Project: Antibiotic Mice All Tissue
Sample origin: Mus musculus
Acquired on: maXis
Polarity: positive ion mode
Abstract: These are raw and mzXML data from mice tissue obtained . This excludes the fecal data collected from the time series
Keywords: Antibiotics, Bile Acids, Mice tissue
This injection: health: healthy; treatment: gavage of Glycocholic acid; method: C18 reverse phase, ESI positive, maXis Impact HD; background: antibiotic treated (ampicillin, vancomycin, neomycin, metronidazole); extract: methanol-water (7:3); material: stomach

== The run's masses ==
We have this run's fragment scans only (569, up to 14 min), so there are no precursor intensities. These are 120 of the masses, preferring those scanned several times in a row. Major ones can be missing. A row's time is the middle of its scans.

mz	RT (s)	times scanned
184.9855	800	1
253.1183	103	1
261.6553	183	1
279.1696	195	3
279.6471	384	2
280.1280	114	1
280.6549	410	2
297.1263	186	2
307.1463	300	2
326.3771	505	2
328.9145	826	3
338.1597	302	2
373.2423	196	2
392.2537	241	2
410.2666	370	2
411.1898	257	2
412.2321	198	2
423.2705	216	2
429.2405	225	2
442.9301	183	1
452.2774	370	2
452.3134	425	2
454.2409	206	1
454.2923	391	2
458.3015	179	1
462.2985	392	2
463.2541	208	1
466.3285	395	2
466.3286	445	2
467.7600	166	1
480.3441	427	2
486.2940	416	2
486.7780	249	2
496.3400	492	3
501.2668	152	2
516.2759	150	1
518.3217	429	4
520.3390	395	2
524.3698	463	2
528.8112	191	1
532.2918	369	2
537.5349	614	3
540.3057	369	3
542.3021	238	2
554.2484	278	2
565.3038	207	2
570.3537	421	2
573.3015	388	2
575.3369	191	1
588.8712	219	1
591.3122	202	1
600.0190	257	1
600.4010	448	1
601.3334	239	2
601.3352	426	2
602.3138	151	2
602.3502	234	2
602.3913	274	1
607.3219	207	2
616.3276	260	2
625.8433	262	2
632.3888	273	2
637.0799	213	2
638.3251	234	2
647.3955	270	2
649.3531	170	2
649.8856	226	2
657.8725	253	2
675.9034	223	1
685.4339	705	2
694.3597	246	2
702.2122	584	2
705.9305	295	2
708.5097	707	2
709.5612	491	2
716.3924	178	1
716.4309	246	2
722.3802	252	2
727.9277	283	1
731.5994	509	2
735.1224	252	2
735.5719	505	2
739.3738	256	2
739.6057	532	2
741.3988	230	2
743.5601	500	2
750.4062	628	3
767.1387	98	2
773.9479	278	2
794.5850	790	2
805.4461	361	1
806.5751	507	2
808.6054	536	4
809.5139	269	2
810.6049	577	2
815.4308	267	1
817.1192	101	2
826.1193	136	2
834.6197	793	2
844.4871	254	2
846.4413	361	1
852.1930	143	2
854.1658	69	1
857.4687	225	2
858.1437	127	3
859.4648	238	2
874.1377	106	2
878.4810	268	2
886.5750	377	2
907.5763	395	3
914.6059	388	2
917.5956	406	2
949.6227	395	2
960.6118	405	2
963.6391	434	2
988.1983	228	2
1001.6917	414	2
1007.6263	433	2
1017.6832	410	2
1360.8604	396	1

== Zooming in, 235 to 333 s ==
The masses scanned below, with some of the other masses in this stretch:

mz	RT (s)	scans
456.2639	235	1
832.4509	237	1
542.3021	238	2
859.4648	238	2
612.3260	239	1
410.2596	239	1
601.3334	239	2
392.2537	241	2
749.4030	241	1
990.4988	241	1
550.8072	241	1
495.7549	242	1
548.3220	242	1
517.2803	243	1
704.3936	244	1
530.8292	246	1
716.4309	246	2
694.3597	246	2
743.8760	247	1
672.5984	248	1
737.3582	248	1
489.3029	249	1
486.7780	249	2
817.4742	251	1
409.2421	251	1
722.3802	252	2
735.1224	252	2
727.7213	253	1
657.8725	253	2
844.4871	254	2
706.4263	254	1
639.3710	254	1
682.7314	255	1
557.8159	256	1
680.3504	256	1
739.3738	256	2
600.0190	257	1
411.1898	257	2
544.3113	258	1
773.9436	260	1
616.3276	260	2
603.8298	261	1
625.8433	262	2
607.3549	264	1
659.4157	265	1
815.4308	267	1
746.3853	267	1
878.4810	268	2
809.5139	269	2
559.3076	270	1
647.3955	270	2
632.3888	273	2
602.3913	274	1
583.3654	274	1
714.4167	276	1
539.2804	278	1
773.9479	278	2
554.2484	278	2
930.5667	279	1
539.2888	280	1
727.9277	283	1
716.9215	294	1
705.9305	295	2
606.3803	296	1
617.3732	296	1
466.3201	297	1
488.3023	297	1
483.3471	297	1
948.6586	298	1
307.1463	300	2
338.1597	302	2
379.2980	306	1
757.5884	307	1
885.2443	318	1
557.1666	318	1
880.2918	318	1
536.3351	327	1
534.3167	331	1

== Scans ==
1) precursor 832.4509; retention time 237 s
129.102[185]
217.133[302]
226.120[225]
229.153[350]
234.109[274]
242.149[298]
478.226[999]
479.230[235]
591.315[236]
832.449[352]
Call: No confident formula. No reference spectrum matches.

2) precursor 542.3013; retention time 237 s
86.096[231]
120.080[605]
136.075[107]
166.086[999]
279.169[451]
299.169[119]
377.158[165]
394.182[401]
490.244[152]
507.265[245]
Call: Neutral losses: H2O + NH3 to 507.265. Small ions: 120.080 C8H10N+, 86.096 C5H12N+. Possible markers: 120.080 (phenylalanine immonium), 86.096 (leucine or isoleucine immonium). No confident formula. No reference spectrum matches.

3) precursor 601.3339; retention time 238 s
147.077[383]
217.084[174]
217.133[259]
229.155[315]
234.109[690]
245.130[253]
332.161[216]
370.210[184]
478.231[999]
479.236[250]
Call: No confident formula. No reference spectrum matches.

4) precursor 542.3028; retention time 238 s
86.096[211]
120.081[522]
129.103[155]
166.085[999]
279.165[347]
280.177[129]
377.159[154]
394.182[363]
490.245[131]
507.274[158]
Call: Small ions: 129.103 C6H13N2O+, 120.081 C8H10N+, 86.096 C5H12N+. Possible markers: 120.081 (phenylalanine immonium), 86.096 (leucine or isoleucine immonium). No confident formula. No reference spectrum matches.

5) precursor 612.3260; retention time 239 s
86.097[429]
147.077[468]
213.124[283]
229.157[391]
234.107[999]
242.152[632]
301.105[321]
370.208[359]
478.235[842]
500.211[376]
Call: Small ions: 86.097 C5H12N+. Possible markers: 86.097 (leucine or isoleucine immonium). No confident formula. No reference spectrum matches.

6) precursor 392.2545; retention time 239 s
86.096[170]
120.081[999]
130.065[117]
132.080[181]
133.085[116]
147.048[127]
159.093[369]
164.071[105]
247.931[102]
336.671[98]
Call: Ion formula probably C21H34N3O4+.
Structure candidates for C21H33N3O4 [M+H]+, most likely first: Phe-Leu-Leu, CC(C)CC(NC(=O)C(CC(C)C)NC(=O)C(N)Cc1ccccc1)C(=O)O: 0.08; Ile-Phe-Leu, CCC(C)C(N)C(=O)NC(Cc1ccccc1)C(=O)NC(CC(C)C)C(=O)O: 0.07; Leu-Phe-Leu, CC(C)CC(N)C(=O)NC(Cc1ccccc1)C(=O)NC(CC(C)C)C(=O)O: 0.05; Leu-Phe-Ile, CCC(C)C(NC(=O)C(Cc1ccccc1)NC(=O)C(N)CC(C)C)C(=O)O: 0.04; Phe-Ile-Leu, CCC(C)C(NC(=O)C(N)Cc1ccccc1)C(=O)NC(CC(C)C)C(=O)O: 0.04; other: 0.72
Annotated peaks: m/z 86.096 C5H12N+; m/z 120.081 C8H10N+; m/z 130.065 C9H8N+; m/z 132.080 C9H10N+; m/z 164.071 C9H10NO2+

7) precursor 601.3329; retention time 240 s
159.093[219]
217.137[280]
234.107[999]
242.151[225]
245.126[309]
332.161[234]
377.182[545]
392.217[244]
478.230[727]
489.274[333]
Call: No confident formula. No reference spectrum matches.

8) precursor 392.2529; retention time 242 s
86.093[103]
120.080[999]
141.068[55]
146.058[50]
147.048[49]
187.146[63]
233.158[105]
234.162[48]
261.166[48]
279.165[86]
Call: Ion C21H34N3O4+, likely [M+H]+ of C21H33N3O4; structure open.
Structure candidates for C21H33N3O4 [M+H]+, most likely first: Ile-Phe-Leu, CCC(C)C(N)C(=O)NC(Cc1ccccc1)C(=O)NC(CC(C)C)C(=O)O: 0.15; Leu-Phe-Leu, CC(C)CC(N)C(=O)NC(Cc1ccccc1)C(=O)NC(CC(C)C)C(=O)O: 0.14; Ile-Phe-Ile, CCC(C)C(N)C(=O)NC(Cc1ccccc1)C(=O)NC(C(=O)O)C(C)CC: 0.08; Phe-Leu-Ile, CCC(C)C(NC(=O)C(CC(C)C)NC(=O)C(N)Cc1ccccc1)C(=O)O: 0.08; Phe-Ile-Ile, CCC(C)C(NC(=O)C(NC(=O)C(N)Cc1ccccc1)C(C)CC)C(=O)O: 0.07; other: 0.48
Annotated peaks: m/z 120.080 C8H10N+; m/z 141.068 C11H9+

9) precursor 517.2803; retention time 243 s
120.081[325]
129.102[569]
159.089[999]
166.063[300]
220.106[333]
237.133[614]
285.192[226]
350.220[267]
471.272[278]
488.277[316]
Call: Neutral losses: CH2O2 to 471.272. Small ions: 120.081 C8H10N+. Possible markers: 120.081 (phenylalanine immonium). No confident formula. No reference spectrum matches.

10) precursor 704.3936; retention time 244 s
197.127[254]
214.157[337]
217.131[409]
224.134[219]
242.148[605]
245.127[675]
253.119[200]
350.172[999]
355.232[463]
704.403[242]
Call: No confident formula. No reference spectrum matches.

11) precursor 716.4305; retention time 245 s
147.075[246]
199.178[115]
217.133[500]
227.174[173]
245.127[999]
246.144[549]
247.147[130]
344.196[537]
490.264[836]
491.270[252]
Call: Ion C36H58N7O8+, likely [M+H]+ of C36H57N7O8; structure open. Likely class: Polypeptides.
Annotated peaks: m/z 147.075 C5H11N2O3+; m/z 217.133 C13H17N2O+; m/z 227.174 C12H23N2O2+; m/z 245.127 C14H17N2O2+; m/z 344.196 C19H26N3O3+; m/z 490.264 C24H36N5O6+

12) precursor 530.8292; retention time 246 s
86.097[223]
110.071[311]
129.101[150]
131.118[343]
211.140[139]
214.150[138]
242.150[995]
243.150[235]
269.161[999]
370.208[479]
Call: Small ions: 86.097 C5H12N+. Possible markers: 86.097 (leucine or isoleucine immonium). No confident formula. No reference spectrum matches.

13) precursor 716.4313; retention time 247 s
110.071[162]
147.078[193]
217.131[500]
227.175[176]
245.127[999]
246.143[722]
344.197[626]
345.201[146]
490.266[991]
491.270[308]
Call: Ion C36H58N7O8+, likely [M+H]+ of C36H57N7O8; structure open. Likely class: Polypeptides.
Annotated peaks: m/z 110.071 C5H8N3+; m/z 147.078 C8H9N3+•; m/z 227.175 C12H23N2O2+; m/z 245.127 C14H17N2O2+; m/z 490.266 C24H36N5O6+

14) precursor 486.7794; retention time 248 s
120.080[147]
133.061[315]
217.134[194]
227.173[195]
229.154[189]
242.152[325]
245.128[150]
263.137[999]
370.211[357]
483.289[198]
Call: Small ions: 120.080 C8H10N+. No confident formula. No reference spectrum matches.

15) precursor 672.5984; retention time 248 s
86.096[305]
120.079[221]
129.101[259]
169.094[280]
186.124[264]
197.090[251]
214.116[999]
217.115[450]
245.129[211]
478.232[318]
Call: Small ions: 86.096 C5H12N+. Possible markers: 86.096 (leucine or isoleucine immonium). No confident formula. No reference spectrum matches.

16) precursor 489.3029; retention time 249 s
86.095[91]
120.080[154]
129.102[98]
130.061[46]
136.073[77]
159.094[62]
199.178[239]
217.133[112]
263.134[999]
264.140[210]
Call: Ion formula C26H41N4O5+; adduct and structure open. Likely class: Polypeptides.
Annotated peaks: m/z 86.095 C5H12N+; m/z 120.080 C8H10N+; m/z 129.102 C6H13N2O+; m/z 130.061 C4H8N3O2+; m/z 217.133 C13H17N2O+; m/z 263.134 C9H19N4O5+

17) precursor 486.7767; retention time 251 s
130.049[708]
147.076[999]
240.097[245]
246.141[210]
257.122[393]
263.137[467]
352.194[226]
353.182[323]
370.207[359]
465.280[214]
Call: Small ions: 130.049 C5H8NO3+. No confident formula. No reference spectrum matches.

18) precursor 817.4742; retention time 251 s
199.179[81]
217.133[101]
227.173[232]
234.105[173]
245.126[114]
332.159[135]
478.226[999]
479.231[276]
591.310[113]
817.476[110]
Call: Ion C40H65N8O10+, likely [M+H]+ of C40H64N8O10; structure open.
Annotated peaks: m/z 217.133 C13H17N2O+; m/z 817.476 C40H65N8O10+ (precursor)

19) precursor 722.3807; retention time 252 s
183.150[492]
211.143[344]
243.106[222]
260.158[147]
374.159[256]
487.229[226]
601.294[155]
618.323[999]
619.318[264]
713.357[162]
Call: No confident formula. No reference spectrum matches.

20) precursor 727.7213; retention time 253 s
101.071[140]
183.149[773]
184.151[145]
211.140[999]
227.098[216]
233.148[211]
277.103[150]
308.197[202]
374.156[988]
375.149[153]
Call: Small ions: 101.071 C4H9N2O+. No confident formula. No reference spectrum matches.

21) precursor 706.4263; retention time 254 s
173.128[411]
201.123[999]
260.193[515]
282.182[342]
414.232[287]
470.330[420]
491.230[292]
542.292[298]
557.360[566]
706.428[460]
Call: No confident formula. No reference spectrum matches.

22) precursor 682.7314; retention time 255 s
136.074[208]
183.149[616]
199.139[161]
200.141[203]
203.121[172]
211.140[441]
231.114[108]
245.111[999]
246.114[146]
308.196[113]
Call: No confident formula. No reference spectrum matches.

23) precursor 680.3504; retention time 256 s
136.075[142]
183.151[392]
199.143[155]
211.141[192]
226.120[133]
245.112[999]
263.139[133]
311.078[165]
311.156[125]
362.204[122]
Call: No confident formula. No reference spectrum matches.

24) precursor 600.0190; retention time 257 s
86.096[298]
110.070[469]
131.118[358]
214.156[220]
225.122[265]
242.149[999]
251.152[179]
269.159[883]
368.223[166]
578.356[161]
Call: Small ions: 131.118 C6H15N2O+, 86.096 C5H12N+. Possible markers: 86.096 (leucine or isoleucine immonium). No confident formula. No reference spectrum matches.

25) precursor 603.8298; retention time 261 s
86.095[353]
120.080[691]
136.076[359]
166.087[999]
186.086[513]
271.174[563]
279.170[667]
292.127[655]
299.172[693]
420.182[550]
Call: Small ions: 166.087 C9H12NO2+, 120.080 C8H10N+. Possible markers: 120.080 (phenylalanine immonium). No confident formula. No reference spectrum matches.

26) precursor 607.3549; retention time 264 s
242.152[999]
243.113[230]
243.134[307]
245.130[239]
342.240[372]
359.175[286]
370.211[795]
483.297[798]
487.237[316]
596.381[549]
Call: No confident formula. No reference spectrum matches.

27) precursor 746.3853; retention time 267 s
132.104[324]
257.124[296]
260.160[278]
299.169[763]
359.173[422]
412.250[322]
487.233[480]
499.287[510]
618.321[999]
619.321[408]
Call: No confident formula. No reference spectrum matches.

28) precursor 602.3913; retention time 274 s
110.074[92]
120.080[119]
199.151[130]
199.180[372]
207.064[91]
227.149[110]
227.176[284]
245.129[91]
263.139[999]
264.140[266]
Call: Ion C32H52N5O6+, likely [M+H]+ of C32H51N5O6; structure open. Likely class: Polypeptides. This scan alone may not settle the call.
Annotated peaks: m/z 120.080 C8H10N+; m/z 199.180 C11H23N2O+; m/z 207.064 C11H11O4+; m/z 227.149 C10H19N4O2+; m/z 227.176 C12H23N2O2+; m/z 245.129 C14H17N2O2+; m/z 263.139 C14H19N2O3+

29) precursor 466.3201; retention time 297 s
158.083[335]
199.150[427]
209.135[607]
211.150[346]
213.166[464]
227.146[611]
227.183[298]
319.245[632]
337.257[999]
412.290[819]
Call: Neutral losses: 3 H2O to 412.290. No confident formula. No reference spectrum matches.

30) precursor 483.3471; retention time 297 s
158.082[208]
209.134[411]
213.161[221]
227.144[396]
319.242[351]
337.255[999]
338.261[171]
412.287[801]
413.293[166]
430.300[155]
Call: [M+NH4]+ of C26H43NO6: glycocholic acid, CC(CCC(=O)NCC(=O)O)C1CCC2C3C(O)CC4CC(O)CCC4(C)C3CC(O)C12C, or an isomer much like it. Likely class: Steroids and steroid derivatives.
Structure candidates for C26H43NO6 [M+NH4]+, most likely first: glycocholic acid, CC(CCC(=O)NCC(=O)O)C1CCC2C3C(O)CC4CC(O)CCC4(C)C3CC(O)C12C: 0.30; CC(CCC(=O)NCC(=O)O)C1CCC2C3(O)CCC4CC(O)CCC4(C)C3CC(O)C12C: 0.07; other: 0.63
Annotated peaks: m/z 158.082 C7H12NO3+; m/z 227.144 C16H19O+; m/z 319.242 C24H31+; m/z 337.255 C17H37O6+

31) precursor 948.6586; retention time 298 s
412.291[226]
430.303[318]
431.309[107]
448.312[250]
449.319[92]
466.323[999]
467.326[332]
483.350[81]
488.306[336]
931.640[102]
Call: Tentatively glycocholic acid, CC(CCC(=O)NCC(=O)O)C1CCC2C3C(O)CC4CC(O)CCC4(C)C3CC(O)C12C (C26H43NO6, [2M+NH4]+). Another ion of the same compound would help confirm this.
Annotated peaks: m/z 412.291 C19H42NO8+; m/z 430.303 C25H40N3O3+; m/z 483.350 C24H51O9+; m/z 931.640 C52H89N3O11+•

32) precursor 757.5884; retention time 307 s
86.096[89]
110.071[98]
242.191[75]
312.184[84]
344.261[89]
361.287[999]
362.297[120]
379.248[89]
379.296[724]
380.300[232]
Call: Possibly a dimer of the ion at 379.296. Small ions: 86.096 C5H12N+. No confident formula. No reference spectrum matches.

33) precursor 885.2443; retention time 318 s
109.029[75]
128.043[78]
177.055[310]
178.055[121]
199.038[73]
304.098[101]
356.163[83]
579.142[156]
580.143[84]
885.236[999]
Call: Small ions: 109.029 C6H5O2+. No confident formula. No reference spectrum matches.

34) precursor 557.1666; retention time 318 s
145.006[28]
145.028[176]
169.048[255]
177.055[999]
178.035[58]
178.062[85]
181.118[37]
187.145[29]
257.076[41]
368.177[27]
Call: Ion formula C28H29O12+; adduct and structure open. Likely class: Cinnamic acids and derivatives.
Annotated peaks: m/z 145.028 C9H5O2+; m/z 169.048 C8H9O4+; m/z 177.055 C10H9O3+

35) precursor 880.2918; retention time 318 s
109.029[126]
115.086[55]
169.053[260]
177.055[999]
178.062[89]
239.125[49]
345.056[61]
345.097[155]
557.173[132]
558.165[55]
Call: Ion formula probably C40H50NO21+. Likely class: Carboxylic acids and derivatives. This scan alone may not settle the call.
Annotated peaks: m/z 109.029 C6H5O2+; m/z 169.053 C11H7NO+•; m/z 177.055 C10H9O3+; m/z 239.125 C13H19O4+; m/z 345.097 C18H17O7+; m/z 558.165 C20H32NO17+

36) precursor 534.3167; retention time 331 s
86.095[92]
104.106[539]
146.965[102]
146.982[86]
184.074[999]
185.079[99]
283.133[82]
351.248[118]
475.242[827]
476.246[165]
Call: Ion formula probably C26H49NO8P+. Likely class: Glycerophospholipids.
Annotated peaks: m/z 86.095 C5H12N+; m/z 104.106 C5H14NO+; m/z 283.133 C18H19O3+; m/z 475.242 C23H40O8P+ (C3H9N lost)

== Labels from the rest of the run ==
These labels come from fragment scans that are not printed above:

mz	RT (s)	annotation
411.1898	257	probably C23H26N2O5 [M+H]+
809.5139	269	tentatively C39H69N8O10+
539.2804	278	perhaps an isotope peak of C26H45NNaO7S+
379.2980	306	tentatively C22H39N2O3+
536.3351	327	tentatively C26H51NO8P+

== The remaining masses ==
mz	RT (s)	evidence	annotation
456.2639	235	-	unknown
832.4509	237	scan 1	unknown
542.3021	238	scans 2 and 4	unknown
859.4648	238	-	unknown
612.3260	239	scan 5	unknown
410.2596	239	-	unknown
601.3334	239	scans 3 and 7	unknown
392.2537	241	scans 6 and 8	probably C21H33N3O4 [M+H]+
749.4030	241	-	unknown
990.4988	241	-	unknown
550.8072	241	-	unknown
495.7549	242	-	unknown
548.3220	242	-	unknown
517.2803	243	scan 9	unknown
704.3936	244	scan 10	unknown
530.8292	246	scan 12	unknown
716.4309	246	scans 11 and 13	probably C36H57N7O8 [M+H]+
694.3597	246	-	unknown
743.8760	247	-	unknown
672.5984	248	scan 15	unknown
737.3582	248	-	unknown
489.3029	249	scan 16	C26H41N4O5+
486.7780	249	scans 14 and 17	unknown
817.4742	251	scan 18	probably C40H64N8O10 [M+H]+
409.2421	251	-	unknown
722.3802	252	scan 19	unknown
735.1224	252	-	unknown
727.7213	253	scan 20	unknown
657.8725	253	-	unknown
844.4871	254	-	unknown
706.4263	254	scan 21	unknown
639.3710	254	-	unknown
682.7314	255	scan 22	unknown
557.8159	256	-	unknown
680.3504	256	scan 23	unknown
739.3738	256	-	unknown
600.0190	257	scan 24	unknown
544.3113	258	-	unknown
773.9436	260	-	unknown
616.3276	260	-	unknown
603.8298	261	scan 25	unknown
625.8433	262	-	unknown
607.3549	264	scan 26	unknown
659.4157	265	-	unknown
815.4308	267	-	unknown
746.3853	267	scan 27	unknown
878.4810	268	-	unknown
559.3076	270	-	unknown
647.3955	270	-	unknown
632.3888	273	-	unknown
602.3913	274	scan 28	probably C32H51N5O6 [M+H]+
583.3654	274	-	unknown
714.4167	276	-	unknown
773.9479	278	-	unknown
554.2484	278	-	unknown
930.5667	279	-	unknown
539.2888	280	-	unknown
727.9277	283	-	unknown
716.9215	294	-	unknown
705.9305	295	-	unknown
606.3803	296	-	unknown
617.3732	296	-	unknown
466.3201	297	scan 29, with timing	probably [M+H]+ of the molecule that gives 483.3471 (glycocholic acid or an isomer)
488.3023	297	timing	probably [M+Na]+ of the molecule that gives 483.3471 (glycocholic acid or an isomer)
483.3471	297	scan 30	glycocholic acid or an isomer, C26H43NO6 [M+NH4]+
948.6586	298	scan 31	tentatively glycocholic acid, C26H43NO6 [2M+NH4]+
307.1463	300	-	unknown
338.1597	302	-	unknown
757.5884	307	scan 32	unknown
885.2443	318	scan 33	unknown
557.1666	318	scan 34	C28H29O12+
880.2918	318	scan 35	tentatively C40H50NO21+
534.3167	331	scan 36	tentatively C26H49NO8P+

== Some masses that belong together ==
- At 297 s, 3 masses probably come from one molecule, glycocholic acid or an isomer (C26H43NO6): 483.3471 [M+NH4]+, 466.3201 [M+H]+ and 488.3023 [M+Na]+.